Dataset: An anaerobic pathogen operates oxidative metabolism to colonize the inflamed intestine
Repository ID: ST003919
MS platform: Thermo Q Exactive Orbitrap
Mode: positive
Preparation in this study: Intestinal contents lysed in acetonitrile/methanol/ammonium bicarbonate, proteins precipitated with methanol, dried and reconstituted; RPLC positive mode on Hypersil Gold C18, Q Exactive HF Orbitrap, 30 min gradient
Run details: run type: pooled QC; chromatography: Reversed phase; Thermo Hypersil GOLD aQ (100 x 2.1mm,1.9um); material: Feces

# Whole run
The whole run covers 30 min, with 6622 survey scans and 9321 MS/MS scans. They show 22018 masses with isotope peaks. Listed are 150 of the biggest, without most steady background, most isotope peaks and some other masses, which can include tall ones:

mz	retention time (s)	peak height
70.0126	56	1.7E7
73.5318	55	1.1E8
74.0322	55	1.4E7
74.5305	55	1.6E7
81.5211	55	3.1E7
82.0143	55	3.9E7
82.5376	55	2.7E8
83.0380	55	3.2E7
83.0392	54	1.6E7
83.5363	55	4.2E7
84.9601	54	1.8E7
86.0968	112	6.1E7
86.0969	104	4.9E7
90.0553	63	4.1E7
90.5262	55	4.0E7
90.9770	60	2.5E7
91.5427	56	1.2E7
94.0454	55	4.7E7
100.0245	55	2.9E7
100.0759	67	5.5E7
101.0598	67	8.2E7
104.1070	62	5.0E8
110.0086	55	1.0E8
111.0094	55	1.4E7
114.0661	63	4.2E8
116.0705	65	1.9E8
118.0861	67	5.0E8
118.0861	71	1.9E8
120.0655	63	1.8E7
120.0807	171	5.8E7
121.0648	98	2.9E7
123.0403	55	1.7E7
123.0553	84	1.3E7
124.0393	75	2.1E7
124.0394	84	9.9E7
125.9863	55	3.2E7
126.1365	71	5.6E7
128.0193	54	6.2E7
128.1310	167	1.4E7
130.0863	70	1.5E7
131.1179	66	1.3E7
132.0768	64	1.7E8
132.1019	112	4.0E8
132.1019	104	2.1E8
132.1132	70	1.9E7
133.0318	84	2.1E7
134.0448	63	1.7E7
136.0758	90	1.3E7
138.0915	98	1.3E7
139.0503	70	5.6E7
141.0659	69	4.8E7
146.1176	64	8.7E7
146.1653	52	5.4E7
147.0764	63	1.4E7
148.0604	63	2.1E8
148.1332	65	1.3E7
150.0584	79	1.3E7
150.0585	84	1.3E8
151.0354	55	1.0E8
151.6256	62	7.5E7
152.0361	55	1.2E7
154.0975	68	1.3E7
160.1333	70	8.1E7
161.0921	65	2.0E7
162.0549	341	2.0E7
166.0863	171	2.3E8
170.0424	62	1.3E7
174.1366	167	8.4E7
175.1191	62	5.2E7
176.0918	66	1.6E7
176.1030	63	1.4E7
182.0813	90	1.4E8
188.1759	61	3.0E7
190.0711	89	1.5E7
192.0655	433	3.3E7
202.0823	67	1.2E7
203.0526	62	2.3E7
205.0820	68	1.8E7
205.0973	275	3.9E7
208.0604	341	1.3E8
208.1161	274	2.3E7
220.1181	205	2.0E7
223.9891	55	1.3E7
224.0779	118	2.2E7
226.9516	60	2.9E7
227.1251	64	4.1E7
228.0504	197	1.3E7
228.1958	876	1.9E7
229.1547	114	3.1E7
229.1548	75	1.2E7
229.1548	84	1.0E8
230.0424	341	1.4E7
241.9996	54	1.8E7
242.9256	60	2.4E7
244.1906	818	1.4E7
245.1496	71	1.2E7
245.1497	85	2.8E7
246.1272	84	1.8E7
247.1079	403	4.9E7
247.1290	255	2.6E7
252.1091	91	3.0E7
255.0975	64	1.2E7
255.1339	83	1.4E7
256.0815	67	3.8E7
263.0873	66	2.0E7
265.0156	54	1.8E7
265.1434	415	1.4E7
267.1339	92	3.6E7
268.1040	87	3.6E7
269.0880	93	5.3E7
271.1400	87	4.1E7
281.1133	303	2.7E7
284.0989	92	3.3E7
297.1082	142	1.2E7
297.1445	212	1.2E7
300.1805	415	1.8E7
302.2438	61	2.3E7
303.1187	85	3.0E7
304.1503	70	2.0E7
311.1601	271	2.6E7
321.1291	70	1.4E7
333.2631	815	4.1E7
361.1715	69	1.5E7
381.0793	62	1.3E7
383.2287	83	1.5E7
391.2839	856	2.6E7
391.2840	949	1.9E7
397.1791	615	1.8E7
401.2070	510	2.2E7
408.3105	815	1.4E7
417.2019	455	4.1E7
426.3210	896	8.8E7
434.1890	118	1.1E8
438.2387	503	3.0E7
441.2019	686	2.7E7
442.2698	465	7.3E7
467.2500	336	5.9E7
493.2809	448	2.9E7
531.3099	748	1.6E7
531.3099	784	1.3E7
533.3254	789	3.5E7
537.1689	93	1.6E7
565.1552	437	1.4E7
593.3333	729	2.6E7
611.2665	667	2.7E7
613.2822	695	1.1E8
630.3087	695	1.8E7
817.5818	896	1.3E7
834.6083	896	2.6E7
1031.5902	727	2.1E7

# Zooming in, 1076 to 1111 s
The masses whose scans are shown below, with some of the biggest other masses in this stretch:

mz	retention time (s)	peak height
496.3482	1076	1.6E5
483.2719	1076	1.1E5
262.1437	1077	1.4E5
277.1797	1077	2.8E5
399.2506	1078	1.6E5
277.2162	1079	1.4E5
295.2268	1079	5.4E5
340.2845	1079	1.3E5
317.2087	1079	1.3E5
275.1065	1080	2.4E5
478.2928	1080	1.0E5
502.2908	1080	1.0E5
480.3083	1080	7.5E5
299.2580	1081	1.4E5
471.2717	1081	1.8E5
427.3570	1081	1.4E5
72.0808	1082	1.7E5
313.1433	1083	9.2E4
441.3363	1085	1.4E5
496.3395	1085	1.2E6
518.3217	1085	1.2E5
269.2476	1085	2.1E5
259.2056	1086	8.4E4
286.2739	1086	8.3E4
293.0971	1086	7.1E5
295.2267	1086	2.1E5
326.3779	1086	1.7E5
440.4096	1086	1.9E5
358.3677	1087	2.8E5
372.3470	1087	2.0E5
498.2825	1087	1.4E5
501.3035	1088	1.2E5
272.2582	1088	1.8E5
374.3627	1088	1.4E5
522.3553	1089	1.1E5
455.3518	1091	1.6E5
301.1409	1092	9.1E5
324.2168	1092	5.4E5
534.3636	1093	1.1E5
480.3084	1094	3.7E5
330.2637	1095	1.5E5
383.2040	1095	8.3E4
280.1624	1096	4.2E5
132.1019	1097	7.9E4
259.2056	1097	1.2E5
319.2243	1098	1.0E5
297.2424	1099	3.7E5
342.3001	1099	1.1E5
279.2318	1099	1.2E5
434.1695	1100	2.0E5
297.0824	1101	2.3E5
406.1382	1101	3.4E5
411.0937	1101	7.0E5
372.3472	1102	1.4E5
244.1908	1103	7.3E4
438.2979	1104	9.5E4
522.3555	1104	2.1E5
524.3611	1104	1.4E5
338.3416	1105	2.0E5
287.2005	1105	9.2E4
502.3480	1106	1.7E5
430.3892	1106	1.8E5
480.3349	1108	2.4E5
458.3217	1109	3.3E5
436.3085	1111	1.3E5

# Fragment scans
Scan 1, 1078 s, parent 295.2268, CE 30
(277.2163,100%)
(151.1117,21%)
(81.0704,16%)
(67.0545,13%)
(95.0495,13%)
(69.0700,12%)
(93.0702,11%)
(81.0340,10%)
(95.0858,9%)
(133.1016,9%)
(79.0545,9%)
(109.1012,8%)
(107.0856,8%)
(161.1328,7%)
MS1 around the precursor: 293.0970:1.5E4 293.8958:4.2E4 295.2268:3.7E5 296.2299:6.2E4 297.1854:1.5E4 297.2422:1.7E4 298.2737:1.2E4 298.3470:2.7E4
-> Likely formula C18H30O3 ([M+H]+, ion C18H31O3+). Class: Fatty Acyls.
Fragment ions:
- m/z 67.0545 C5H7+
- m/z 69.0700 C5H9+
- m/z 79.0545 C6H7+
- m/z 81.0340 C5H5O+
- m/z 81.0704 C6H9+
- m/z 93.0702 C7H9+
- m/z 95.0495 C6H7O+
- m/z 95.0858 C7H11+
- m/z 107.0856 C8H11+
- m/z 109.1012 C8H13+
- m/z 133.1016 C10H13+
- m/z 151.1117 C10H15O+
- m/z 161.1328 C12H17+
- m/z 277.2163 C18H29O2+ (H2O lost)

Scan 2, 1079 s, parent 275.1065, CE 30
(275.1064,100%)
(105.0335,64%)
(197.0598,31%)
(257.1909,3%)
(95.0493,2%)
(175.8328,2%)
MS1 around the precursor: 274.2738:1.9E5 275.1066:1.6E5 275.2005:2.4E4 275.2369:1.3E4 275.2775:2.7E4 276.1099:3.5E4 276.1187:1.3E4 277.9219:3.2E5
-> Likely formula C19H14O2 ([M+H]+, ion C19H15O2+).
Chance of each structure for C19H14O2 [M+H]+:
- 4-Phenoxybenzophenone, O=C(c1ccccc1)c1ccc(Oc2ccccc2)cc1 (19%)
- [4-(4-hydroxyphenyl)phenyl]-phenylmethanone, O=C(c1ccccc1)c1ccc(-c2ccc(O)cc2)cc1 (11%)
- other (70%)
Fragment ions:
- m/z 105.0335 C7H5O+
- m/z 197.0598 C13H9O2+ (C6H6 lost)
- m/z 275.1064 precursor

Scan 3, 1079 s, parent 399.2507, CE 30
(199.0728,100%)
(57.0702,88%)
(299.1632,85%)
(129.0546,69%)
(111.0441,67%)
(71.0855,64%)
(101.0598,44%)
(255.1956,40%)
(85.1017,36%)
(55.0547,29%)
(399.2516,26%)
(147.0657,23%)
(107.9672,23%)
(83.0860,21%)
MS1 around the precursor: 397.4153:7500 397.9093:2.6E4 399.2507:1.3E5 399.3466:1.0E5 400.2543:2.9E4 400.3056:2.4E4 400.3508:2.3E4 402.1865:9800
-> Tri(butoxyethyl)phosphate, CCCCOCCOP(=O)(OCCOCCCC)OCCOCCCC; C18H39O7P, [M+H]+. No standard was run. Class: Organic phosphoric acids and derivatives.
Chance of each structure for C18H39O7P [M+H]+:
- Tri(butoxyethyl)phosphate, CCCCOCCOP(=O)(OCCOCCCC)OCCOCCCC (94%)
- other (6%)
Fragment ions:
- m/z 55.0547 C4H7+
- m/z 57.0702 C4H9+ from *CCCC
- m/z 71.0855 C5H11+
- m/z 83.0860 C6H11+
- m/z 85.1017 C6H13+
- m/z 101.0598 C5H9O2+
- m/z 111.0441 C6H7O2+
- m/z 129.0546 C6H9O3+
- m/z 147.0657 C6H11O4+
- m/z 199.0728 C6H16O5P+
- m/z 255.1956 C15H27O3+
- m/z 399.2516 precursor

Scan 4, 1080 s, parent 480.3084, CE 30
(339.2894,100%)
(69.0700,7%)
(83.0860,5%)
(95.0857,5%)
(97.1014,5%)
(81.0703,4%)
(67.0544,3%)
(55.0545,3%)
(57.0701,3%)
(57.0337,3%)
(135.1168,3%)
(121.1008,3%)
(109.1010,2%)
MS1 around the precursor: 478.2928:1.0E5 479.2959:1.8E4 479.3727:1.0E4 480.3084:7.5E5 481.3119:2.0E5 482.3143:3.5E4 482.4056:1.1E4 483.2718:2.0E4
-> Level 3: LPE 18:1 | C23H46NO7P | [M+H]+.
Fragment ions:
- m/z 69.0700 C5H9+
- m/z 81.0703 C6H9+
- m/z 83.0860 C6H11+
- m/z 95.0857 C7H11+
- m/z 97.1014 C7H13+
- m/z 339.2894 C21H39O3+

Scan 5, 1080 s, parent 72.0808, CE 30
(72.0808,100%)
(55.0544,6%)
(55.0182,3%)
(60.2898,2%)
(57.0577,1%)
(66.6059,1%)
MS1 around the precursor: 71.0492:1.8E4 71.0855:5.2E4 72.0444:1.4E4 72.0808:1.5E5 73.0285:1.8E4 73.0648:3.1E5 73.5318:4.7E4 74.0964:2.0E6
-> Composition C4H10N+; not identified further. Possibly formed in the source.

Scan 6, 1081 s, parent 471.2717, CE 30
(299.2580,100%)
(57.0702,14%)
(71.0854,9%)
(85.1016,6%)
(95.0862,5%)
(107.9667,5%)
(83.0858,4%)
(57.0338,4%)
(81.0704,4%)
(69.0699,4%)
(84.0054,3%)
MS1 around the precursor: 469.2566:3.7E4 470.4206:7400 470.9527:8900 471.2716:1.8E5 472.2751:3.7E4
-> Likely the lipid LPG 15:0 (C21H43O9P, [M+H]+).
Fragment ions:
- m/z 57.0702 C4H9+
- m/z 71.0854 C5H11+
- m/z 85.1016 C6H13+
- m/z 95.0862 C7H11+
- m/z 299.2580 C18H35O3+

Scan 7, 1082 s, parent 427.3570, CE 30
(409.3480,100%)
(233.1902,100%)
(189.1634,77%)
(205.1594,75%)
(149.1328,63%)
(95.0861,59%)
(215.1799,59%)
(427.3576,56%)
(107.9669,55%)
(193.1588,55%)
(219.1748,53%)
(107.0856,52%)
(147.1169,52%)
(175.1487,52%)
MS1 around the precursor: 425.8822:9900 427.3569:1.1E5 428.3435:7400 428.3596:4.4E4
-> Likely formula C29H46O2 ([M+H]+, ion C29H47O2+).
Fragment ions:
- m/z 95.0861 C7H11+
- m/z 107.0856 C8H11+
- m/z 147.1169 C11H15+
- m/z 149.1328 C11H17+
- m/z 175.1487 C13H19+
- m/z 189.1634 C14H21+
- m/z 193.1588 C13H21O+
- m/z 205.1594 C14H21O+
- m/z 215.1799 C16H23+
- m/z 219.1748 C15H23O+
- m/z 233.1902 C16H25O+
- m/z 409.3480 C29H45O+ (H2O lost)
- m/z 427.3576 precursor

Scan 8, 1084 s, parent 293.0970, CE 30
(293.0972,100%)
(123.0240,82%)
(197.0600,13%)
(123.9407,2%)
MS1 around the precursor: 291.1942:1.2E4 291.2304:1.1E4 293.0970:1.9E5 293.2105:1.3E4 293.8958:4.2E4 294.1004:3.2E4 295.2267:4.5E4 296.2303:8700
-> Likely formula C19H13FO2 ([M+H]+, ion C19H14FO2+).
Chance of each structure for C19H13FO2 [M+H]+:
- (2-fluorophenyl)-(4-phenoxyphenyl)methanone, O=C(c1ccc(Oc2ccccc2)cc1)c1ccccc1F (14%)
- (4-fluorophenyl)-(4-phenoxyphenyl)methanone, O=C(c1ccc(F)cc1)c1ccc(Oc2ccccc2)cc1 (6%)
- other (80%)
Fragment ions:
- m/z 123.0240 C7H4FO+
- m/z 197.0600 C13H9O2+ (C6H5F lost)
- m/z 293.0972 precursor

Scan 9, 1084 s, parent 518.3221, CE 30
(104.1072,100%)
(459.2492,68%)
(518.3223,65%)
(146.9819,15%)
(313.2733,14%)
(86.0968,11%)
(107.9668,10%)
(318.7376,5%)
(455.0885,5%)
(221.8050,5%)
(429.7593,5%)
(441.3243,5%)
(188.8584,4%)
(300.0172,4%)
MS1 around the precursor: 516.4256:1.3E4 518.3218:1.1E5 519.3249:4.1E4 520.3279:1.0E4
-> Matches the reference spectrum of LPC 16:0: C24H50NO7P, ion [M+Na]+.
Fragment ions:
- m/z 86.0968 C5H12N+
- m/z 104.1072 C5H14NO+
- m/z 146.9819 C2H5NaO4P+
- m/z 313.2733 C19H37O3+
- m/z 459.2492 C21H41NaO7P+ (C3H9N lost)
- m/z 518.3223 precursor

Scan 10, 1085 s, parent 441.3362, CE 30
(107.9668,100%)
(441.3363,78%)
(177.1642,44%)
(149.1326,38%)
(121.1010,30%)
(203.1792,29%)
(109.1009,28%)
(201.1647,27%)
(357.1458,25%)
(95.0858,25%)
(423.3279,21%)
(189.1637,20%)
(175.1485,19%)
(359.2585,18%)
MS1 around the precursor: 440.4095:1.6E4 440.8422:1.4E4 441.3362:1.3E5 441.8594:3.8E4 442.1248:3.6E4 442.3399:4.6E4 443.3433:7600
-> Tentative composition C29H45O3+.
Fragment ions:
- m/z 95.0858 C7H11+
- m/z 109.1009 C8H13+
- m/z 121.1010 C9H13+
- m/z 149.1326 C11H17+
- m/z 175.1485 C13H19+
- m/z 177.1642 C13H21+
- m/z 189.1637 C14H21+
- m/z 201.1647 C15H21+
- m/z 203.1792 C15H23+
- m/z 359.2585 C23H35O3+ (C6H10 lost)
- m/z 441.3363 precursor

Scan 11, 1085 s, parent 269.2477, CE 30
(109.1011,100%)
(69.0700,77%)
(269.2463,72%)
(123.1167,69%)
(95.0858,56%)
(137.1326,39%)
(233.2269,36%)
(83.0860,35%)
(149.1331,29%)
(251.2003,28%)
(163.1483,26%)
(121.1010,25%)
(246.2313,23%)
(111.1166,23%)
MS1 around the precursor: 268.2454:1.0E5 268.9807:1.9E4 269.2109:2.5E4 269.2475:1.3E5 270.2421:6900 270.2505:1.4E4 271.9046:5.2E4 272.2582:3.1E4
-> Likely formula C17H32O2 ([M+H]+, ion C17H33O2+).
Chance of each structure for C17H32O2 [M+H]+:
- CC(O)CC1C(C)(O)CCC2C(C)(C)CCCC21C (16%)
- other (84%)
Fragment ions:
- m/z 69.0700 C5H9+
- m/z 83.0860 C6H11+
- m/z 95.0858 C7H11+
- m/z 109.1011 C8H13+
- m/z 111.1166 C8H15+
- m/z 121.1010 C9H13+
- m/z 123.1167 C9H15+
- m/z 137.1326 C10H17+
- m/z 233.2269 C17H29+ (2 H2O lost)
- m/z 269.2463 precursor

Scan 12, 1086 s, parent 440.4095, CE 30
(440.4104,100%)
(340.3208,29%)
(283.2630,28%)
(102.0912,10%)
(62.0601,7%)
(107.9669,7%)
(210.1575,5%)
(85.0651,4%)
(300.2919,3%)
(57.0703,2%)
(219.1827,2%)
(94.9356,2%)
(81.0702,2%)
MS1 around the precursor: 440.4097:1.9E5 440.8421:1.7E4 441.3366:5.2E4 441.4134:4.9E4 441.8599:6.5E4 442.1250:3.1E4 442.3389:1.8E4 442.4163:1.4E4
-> Likely formula C27H53NO3 ([M+H]+, ion C27H54NO3+). Class: Fatty Acyls.
Chance of each structure for C27H53NO3 [M+H]+:
- CCCCCCCCCCCCCCCC(=O)OCCN1C(C)(C)CC(O)CC1(C)C (in silico) (20%)
- other (80%)
Fragment ions:
- m/z 57.0703 C4H9+
- m/z 62.0601 C2H8NO+
- m/z 81.0702 C6H9+
- m/z 85.0651 C5H9O+
- m/z 102.0912 C5H12NO+
- m/z 283.2630 C18H35O2+
- m/z 340.3208 C21H42NO2+
- m/z 440.4104 precursor

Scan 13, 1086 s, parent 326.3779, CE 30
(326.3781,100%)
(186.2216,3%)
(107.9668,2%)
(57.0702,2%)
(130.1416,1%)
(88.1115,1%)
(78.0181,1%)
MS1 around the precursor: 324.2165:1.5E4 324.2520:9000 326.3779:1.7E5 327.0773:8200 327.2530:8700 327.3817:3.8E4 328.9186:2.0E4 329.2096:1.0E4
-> Tentatively Didecyl-dimethylammonium, CCCCCCCCCC[N+](C)(C)CCCCCCCCCC or a related isomer (C22H48N, [M]+).
Fragment ions:
- m/z 57.0702 C4H9+
- m/z 88.1115 C5H14N+
- m/z 186.2216 C12H28N+
- m/z 326.3781 precursor

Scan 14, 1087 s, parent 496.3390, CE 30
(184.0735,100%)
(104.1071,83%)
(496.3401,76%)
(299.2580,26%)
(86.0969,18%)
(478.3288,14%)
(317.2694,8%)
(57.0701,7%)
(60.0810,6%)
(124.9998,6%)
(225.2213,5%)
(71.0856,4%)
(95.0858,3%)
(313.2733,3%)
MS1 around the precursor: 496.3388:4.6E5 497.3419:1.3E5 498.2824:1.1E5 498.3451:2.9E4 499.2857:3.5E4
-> Appears at about the same time as scan 9, and together they fit one molecule, C24H50NO7P, as [M+Na]+ there and [M+H]+ here. [M+H]+ of LPC 16:0, C24H50NO7P (rule-based lipid annotation).
Fragment ions:
- m/z 57.0701 C4H9+
- m/z 60.0810 C3H10N+
- m/z 71.0856 C5H11+
- m/z 86.0969 C5H12N+
- m/z 104.1071 C5H14NO+
- m/z 124.9998 C2H6O4P+
- m/z 184.0735 C5H15NO4P+
- m/z 225.2213 C15H29O+
- m/z 299.2580 C18H35O3+
- m/z 317.2694 C18H37O4+
- m/z 478.3288 C24H49NO6P+ (H2O lost)
- m/z 496.3401 precursor

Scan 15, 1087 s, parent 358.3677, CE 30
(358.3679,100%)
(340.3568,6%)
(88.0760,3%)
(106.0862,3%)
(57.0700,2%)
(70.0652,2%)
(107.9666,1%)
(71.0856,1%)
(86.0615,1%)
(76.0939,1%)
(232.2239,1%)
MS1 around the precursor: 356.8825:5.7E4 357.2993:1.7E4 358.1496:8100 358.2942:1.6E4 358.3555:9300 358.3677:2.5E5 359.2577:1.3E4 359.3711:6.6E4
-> Composition C22H48NO2+; not identified further.
Fragment ions:
- m/z 57.0700 C4H9+
- m/z 71.0856 C5H11+
- m/z 340.3568 C22H46NO+ (H2O lost)
- m/z 358.3679 precursor

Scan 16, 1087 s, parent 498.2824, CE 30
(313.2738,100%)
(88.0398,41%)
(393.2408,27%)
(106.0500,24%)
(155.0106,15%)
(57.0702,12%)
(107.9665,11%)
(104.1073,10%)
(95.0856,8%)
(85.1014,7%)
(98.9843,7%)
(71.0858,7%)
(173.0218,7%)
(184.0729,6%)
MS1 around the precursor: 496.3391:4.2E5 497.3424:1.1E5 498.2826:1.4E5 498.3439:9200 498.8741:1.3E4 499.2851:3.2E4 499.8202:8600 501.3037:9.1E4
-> Tentatively the lipid LPS 16:0 (C22H44NO9P, [M+H]+).
Fragment ions:
- m/z 57.0702 C4H9+
- m/z 71.0858 C5H11+
- m/z 85.1014 C6H13+
- m/z 88.0398 C3H6NO2+
- m/z 95.0856 C7H11+
- m/z 98.9843 H4O4P+
- m/z 104.1073 C5H14NO+
- m/z 106.0500 C3H8NO3+
- m/z 155.0106 C3H8O5P+
- m/z 173.0218 C3H10O6P+
- m/z 184.0729 C5H15NO4P+
- m/z 313.2738 C19H37O3+
- m/z 393.2408 C19H38O6P+

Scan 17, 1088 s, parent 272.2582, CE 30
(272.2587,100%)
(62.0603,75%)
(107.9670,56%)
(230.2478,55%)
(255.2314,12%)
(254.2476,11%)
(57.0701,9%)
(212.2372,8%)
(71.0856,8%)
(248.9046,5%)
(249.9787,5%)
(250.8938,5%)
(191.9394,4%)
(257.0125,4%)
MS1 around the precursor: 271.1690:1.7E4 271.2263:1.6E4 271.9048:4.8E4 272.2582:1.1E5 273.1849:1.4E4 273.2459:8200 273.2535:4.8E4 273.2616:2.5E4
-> N-acylethanolamine; NAE 14:0; C16H33NO2; [M+H]+. Branching and the place of the chain on the backbone are not determined.
Fragment ions:
- m/z 57.0701 C4H9+
- m/z 62.0603 C2H8NO+
- m/z 71.0856 C5H11+
- m/z 212.2372 C14H30N+ (C2H4O2 lost)
- m/z 230.2478 C14H32NO+ (C2H2O lost)
- m/z 254.2476 C16H32NO+ (H2O lost)
- m/z 255.2314 C16H31O2+ (NH3 lost)
- m/z 272.2587 precursor

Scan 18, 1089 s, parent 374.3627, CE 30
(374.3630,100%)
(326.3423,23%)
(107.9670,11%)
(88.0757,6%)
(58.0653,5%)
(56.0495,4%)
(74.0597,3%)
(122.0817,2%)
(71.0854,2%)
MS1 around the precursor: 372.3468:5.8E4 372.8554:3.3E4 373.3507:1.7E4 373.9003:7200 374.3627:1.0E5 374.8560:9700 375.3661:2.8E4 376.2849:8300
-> Tentatively N,N-bis(2-hydroxyethyl)octadecan-1-amine oxide, CCCCCCCCCCCCCCCCCC[N+]([O-])(CCO)CCO or a related isomer (C22H47NO3, [M+H]+). Class: Organonitrogen compounds.
Fragment ions:
- m/z 56.0495 C3H6N+
- m/z 58.0653 C3H8N+
- m/z 71.0854 C5H11+
- m/z 74.0597 C3H8NO+
- m/z 88.0757 C4H10NO+
- m/z 122.0817 C4H12NO3+
- m/z 326.3423 C21H44NO+ (CH4O2 lost)
- m/z 374.3630 precursor

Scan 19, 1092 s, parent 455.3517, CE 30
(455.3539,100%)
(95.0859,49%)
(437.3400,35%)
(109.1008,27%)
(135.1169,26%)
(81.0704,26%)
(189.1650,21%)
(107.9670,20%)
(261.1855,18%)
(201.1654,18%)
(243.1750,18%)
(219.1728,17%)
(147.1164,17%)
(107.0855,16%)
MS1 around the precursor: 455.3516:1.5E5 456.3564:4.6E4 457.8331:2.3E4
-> Composition C30H47O3+; not identified further.
Chance of each structure:
- Anwuweizonic acid, CC(=CCCC(C)C1CCC2(C)C3=C(CCC12C)C1(C)CCC(=O)C(C)(C)C1CC3)C(=O)O as [M+H]+ (8%)
- Lycernuic ketone c, CC12CCC3C(C)(CO)C(O)CCC3(C)C1CCC1C(=CC(=O)C3C(C)(C)C(O)CCC13C)C2 as [M+H-H2O]+ (4%)
- Triptotriterpenic acid A, CC1(C(=O)O)CC(O)C2(C)CCC3(C)C(=CCC4C5(C)CCC(O)C(C)(C)C5CCC43C)C2C1 as [M+H-H2O]+ (3%)
- other (85%)
Fragment ions:
- m/z 81.0704 C6H9+
- m/z 95.0859 C7H11+
- m/z 107.0855 C8H11+
- m/z 109.1008 C8H13+
- m/z 135.1169 C10H15+
- m/z 147.1164 C11H15+
- m/z 243.1750 C17H23O+
- m/z 261.1855 C17H25O2+
- m/z 455.3539 precursor

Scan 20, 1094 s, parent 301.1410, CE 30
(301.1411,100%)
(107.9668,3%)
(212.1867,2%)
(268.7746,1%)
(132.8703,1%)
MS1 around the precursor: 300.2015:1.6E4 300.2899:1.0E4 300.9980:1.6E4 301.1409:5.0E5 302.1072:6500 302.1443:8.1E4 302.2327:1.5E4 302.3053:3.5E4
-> Tentative composition C16H22NaO4+. This scan alone may not settle the call.

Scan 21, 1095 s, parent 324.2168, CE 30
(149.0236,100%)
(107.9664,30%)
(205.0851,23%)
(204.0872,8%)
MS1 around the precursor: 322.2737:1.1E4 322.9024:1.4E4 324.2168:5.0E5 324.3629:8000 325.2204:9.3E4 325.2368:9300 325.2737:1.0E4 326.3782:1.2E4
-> Tentative composition C18H30NO4+.
Fragment ions:
- m/z 149.0236 C8H5O3+

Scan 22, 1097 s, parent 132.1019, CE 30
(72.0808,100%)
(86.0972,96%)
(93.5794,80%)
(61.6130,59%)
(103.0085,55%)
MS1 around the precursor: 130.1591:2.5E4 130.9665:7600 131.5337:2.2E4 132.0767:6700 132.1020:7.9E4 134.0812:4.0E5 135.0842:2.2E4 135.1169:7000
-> Likely formula C6H13NO2 ([M+H]+, ion C6H14NO2+). Class: Carboxylic acids and derivatives.
Chance of each structure for C6H13NO2 [M+H]+:
- Isoleucine, CCC(C)C(N)C(=O)O (25%)
- 3-Aminocaproic acid, CCCC(N)CC(=O)O (4%)
- Norleucine, CCCCC(N)C(=O)O (4%)
- other (67%)
Fragment ions:
- m/z 72.0808 C4H10N+ (C2H4O2 lost)
- m/z 86.0972 C5H12N+ (CH2O2 lost)

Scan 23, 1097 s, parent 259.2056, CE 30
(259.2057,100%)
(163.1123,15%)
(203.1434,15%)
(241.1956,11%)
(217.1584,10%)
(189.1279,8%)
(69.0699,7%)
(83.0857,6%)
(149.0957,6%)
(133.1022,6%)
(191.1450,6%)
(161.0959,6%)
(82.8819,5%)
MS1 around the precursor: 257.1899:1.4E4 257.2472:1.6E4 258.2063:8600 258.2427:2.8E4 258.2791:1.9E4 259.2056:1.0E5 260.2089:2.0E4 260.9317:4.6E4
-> Composition C18H27O+; not identified further.
Fragment ions:
- m/z 69.0699 C5H9+
- m/z 83.0857 C6H11+
- m/z 133.1022 C10H13+
- m/z 149.0957 C10H13O+
- m/z 161.0959 C11H13O+ (C7H14 lost)
- m/z 163.1123 C11H15O+ (C7H12 lost)
- m/z 189.1279 C13H17O+ (C5H10 lost)
- m/z 203.1434 C14H19O+ (C4H8 lost)
- m/z 217.1584 C15H21O+ (C3H6 lost)
- m/z 241.1956 C18H25+ (H2O lost)
- m/z 259.2057 precursor

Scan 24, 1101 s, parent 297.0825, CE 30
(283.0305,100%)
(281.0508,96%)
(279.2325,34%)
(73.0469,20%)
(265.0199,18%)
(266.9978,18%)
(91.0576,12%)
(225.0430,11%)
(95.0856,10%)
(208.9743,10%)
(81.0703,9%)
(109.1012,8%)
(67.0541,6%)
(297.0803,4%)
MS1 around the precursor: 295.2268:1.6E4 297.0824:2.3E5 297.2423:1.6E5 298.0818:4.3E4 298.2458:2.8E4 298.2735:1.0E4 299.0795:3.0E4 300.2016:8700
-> Low-mass fragments fit 95.0856 C7H11+, 81.0703 C6H9+, 67.0541 C5H7+.

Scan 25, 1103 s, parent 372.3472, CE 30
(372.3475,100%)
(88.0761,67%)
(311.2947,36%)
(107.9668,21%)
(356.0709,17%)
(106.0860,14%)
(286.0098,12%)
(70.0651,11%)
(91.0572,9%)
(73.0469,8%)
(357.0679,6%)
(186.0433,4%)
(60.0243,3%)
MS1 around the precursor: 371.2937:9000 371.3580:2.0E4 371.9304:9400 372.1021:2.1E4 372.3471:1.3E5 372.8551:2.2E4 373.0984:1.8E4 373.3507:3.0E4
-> Tentative composition C22H46NO3+. This spectrum alone may not be enough to confirm it.
Chance of each structure for C22H45NO3 [M+H]+:
- N,N-bis(2-hydroxyethyl)octadec-9-en-1-amine oxide, CCCCCCCCC=CCCCCCCCC[N+]([O-])(CCO)CCO (41%)
- other (59%)
Fragment ions:
- m/z 70.0651 C4H8N+
- m/z 88.0761 C4H10NO+
- m/z 106.0860 C4H12NO2+
- m/z 311.2947 C20H39O2+ (C2H7NO lost)
- m/z 372.3475 precursor

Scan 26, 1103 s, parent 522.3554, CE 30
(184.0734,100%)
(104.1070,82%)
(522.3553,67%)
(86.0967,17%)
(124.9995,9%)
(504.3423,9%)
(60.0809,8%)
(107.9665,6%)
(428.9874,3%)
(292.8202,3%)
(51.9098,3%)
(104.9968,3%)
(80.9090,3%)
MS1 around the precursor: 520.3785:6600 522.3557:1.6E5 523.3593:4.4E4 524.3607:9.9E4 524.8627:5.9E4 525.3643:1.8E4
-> [M+H]+ of LPC 18:1, C26H52NO7P (rule-based lipid annotation).
Fragment ions:
- m/z 60.0809 C3H10N+
- m/z 86.0967 C5H12N+
- m/z 104.1070 C5H14NO+
- m/z 124.9995 C2H6O4P+
- m/z 184.0734 C5H15NO4P+
- m/z 522.3553 precursor

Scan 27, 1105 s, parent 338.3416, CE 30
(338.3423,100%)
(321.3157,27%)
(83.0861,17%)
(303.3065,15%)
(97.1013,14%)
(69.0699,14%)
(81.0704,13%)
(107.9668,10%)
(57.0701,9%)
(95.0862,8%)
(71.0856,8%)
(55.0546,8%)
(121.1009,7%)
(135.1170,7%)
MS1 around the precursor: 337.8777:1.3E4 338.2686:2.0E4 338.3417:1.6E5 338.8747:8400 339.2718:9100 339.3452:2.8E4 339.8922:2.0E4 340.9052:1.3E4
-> [M+H]+ of FA 22:1 amide, C22H43NO.
Fragment ions:
- m/z 55.0546 C4H7+
- m/z 57.0701 C4H9+
- m/z 69.0699 C5H9+
- m/z 71.0856 C5H11+
- m/z 81.0704 C6H9+
- m/z 83.0861 C6H11+
- m/z 95.0862 C7H11+
- m/z 97.1013 C7H13+
- m/z 121.1009 C9H13+
- m/z 135.1170 C10H15+
- m/z 321.3157 C22H41O+ (NH3 lost)
- m/z 338.3423 precursor

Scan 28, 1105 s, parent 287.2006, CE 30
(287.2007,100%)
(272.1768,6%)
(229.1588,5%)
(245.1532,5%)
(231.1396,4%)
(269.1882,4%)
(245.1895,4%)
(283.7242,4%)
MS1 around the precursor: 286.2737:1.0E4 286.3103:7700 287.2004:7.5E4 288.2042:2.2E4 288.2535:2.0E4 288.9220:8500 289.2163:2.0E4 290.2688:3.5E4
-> Composition C19H27O2+; not identified further.
Chance of each structure for C19H26O2 [M+H]+:
- Methyldienolone, CC1(O)CCC2C3CCC4=CC(=O)CCC4=C3CCC21C (42%)
- CC1(O)CCC2C3CCC4=C(CCC(=O)C4)C3=CCC21C (5%)
- 17beta-Hydroxyandrosta-4,9(11)-dien-3-one, CC12CCC(=O)C=C1CCC1C2=CCC2(C)C(O)CCC12 (4%)
- other (49%)
Fragment ions:
- m/z 229.1588 C16H21O+ (C3H6O lost)
- m/z 245.1532 C16H21O2+ (C3H6 lost)
- m/z 245.1895 C17H25O+ (C2H2O lost)
- m/z 272.1768 C18H24O2+•
- m/z 287.2007 precursor

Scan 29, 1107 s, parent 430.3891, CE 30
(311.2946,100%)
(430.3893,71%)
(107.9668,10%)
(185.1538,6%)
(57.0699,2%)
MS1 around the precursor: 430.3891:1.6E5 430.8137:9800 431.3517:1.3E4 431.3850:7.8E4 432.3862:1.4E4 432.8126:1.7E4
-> Composition C25H52NO4+; not identified further.
Chance of each structure for C25H52NO4 [M]+:
- bis(2-hydroxyethyl)-methyl-(2-octadecanoyloxyethyl)azanium, CCCCCCCCCCCCCCCCCC(=O)OCC[N+](C)(CCO)CCO (36%)
- other (64%)
Fragment ions:
- m/z 185.1538 C11H21O2+
- m/z 311.2946 C20H39O2+
- m/z 430.3893 precursor

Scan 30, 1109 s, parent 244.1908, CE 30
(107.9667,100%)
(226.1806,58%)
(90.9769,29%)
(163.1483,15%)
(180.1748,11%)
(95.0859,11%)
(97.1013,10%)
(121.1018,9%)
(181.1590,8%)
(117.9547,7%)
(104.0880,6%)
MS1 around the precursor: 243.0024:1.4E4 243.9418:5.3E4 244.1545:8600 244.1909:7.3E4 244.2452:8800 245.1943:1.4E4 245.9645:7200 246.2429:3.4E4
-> Likely formula C13H25NO3 ([M+H]+, ion C13H26NO3+). Much of the strong signal is not assigned to this ion.

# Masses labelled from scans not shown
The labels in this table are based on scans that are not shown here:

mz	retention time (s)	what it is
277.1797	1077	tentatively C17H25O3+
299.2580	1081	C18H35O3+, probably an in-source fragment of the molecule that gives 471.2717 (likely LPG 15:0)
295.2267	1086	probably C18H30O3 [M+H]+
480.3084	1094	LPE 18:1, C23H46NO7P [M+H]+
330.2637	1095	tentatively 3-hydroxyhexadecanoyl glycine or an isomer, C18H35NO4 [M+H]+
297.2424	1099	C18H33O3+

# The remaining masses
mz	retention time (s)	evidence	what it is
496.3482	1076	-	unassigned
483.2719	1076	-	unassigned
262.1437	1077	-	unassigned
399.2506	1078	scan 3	Tri(butoxyethyl)phosphate, C18H39O7P [M+H]+, usually a lab contaminant
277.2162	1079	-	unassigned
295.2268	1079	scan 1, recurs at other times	probably C18H30O3 [M+H]+ (perhaps background, or a peak's tail)
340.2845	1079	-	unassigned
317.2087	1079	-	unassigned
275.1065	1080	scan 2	probably C19H14O2 [M+H]+
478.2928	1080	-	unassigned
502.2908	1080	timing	probably [M+Na]+ of the molecule that gives 480.3083 (LPE 18:1)
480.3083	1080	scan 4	LPE 18:1, C23H46NO7P [M+H]+
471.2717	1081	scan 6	likely LPG 15:0, C21H43O9P [M+H]+
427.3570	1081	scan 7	probably C29H46O2 [M+H]+
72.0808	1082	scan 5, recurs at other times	probably C4H10N+ (perhaps background, or a peak's tail)
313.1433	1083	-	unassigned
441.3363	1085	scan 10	tentatively C29H45O3+
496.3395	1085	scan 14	LPC 16:0, C24H50NO7P [M+H]+
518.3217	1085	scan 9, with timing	probably [M+Na]+ of the molecule that gives 496.3395 (LPC 16:0)
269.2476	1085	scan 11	probably C17H32O2 [M+H]+
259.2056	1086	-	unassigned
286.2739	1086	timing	probably [M+NH4]+ of the molecule that gives 269.2476 (C17H32O2)
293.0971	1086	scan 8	probably C19H13FO2 [M+H]+
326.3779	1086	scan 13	tentatively Didecyl-dimethylammonium or an isomer, C22H48N [M]+, usually a lab contaminant
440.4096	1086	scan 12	probably C27H53NO3 [M+H]+
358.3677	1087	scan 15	C22H48NO2+
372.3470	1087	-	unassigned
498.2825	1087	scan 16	tentatively LPS 16:0, C22H44NO9P [M+H]+
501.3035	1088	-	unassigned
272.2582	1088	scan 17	NAE 14:0, C16H33NO2 [M+H]+
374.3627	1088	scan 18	tentatively N,N-bis(2-hydroxyethyl)octadecan-1-amine oxide or an isomer, C22H47NO3 [M+H]+, usually a lab contaminant
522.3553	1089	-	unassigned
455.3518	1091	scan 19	C30H47O3+
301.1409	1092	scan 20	tentatively C16H22NaO4+
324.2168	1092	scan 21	tentatively C18H30NO4+
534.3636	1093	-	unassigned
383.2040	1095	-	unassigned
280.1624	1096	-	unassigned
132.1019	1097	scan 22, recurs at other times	probably C6H13NO2 [M+H]+ (perhaps background, or a peak's tail)
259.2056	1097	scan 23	C18H27O+
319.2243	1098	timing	probably [M+Na]+ of the molecule that gives 297.2424 (C18H32O3)
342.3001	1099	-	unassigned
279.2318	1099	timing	probably [M+H-H2O]+ of the molecule that gives 297.2424 (C18H32O3)
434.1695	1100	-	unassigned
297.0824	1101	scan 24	unassigned
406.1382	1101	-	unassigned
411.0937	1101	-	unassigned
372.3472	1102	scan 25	tentatively C22H46NO3+
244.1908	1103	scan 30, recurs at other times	probably C13H25NO3 [M+H]+ (the spectrum may be mixed) (perhaps background, or a peak's tail)
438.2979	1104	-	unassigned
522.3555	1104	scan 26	LPC 18:1, C26H52NO7P [M+H]+
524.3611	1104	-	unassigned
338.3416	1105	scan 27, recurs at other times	FA 22:1 amide, C22H43NO [M+H]+, usually a lab contaminant (perhaps background, or a peak's tail)
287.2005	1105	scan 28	C19H27O2+
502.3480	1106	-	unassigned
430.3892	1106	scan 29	C25H52NO4+
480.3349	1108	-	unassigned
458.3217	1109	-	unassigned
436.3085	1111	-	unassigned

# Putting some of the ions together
- At 1080 s, 2 masses probably come from one molecule, LPE 18:1 (C23H46NO7P): 480.3083 [M+H]+ and 502.2908 [M+Na]+.
- At 1081 s, 2 masses probably come from one molecule, likely LPG 15:0 (C21H43O9P): 471.2717 [M+H]+ and 299.2580 fragment.
- At 1085 s, 2 masses probably come from one molecule, LPC 16:0 (C24H50NO7P): 496.3395 [M+H]+ and 518.3217 [M+Na]+.
- At 1085 s, 2 masses probably come from one molecule, C17H32O2: 269.2476 [M+H]+ and 286.2739 [M+NH4]+.
- At 1099 s, 3 masses probably come from one molecule, C18H32O3: 297.2424 [M+H]+, 319.2243 [M+Na]+ and 279.2318 [M+H-H2O]+.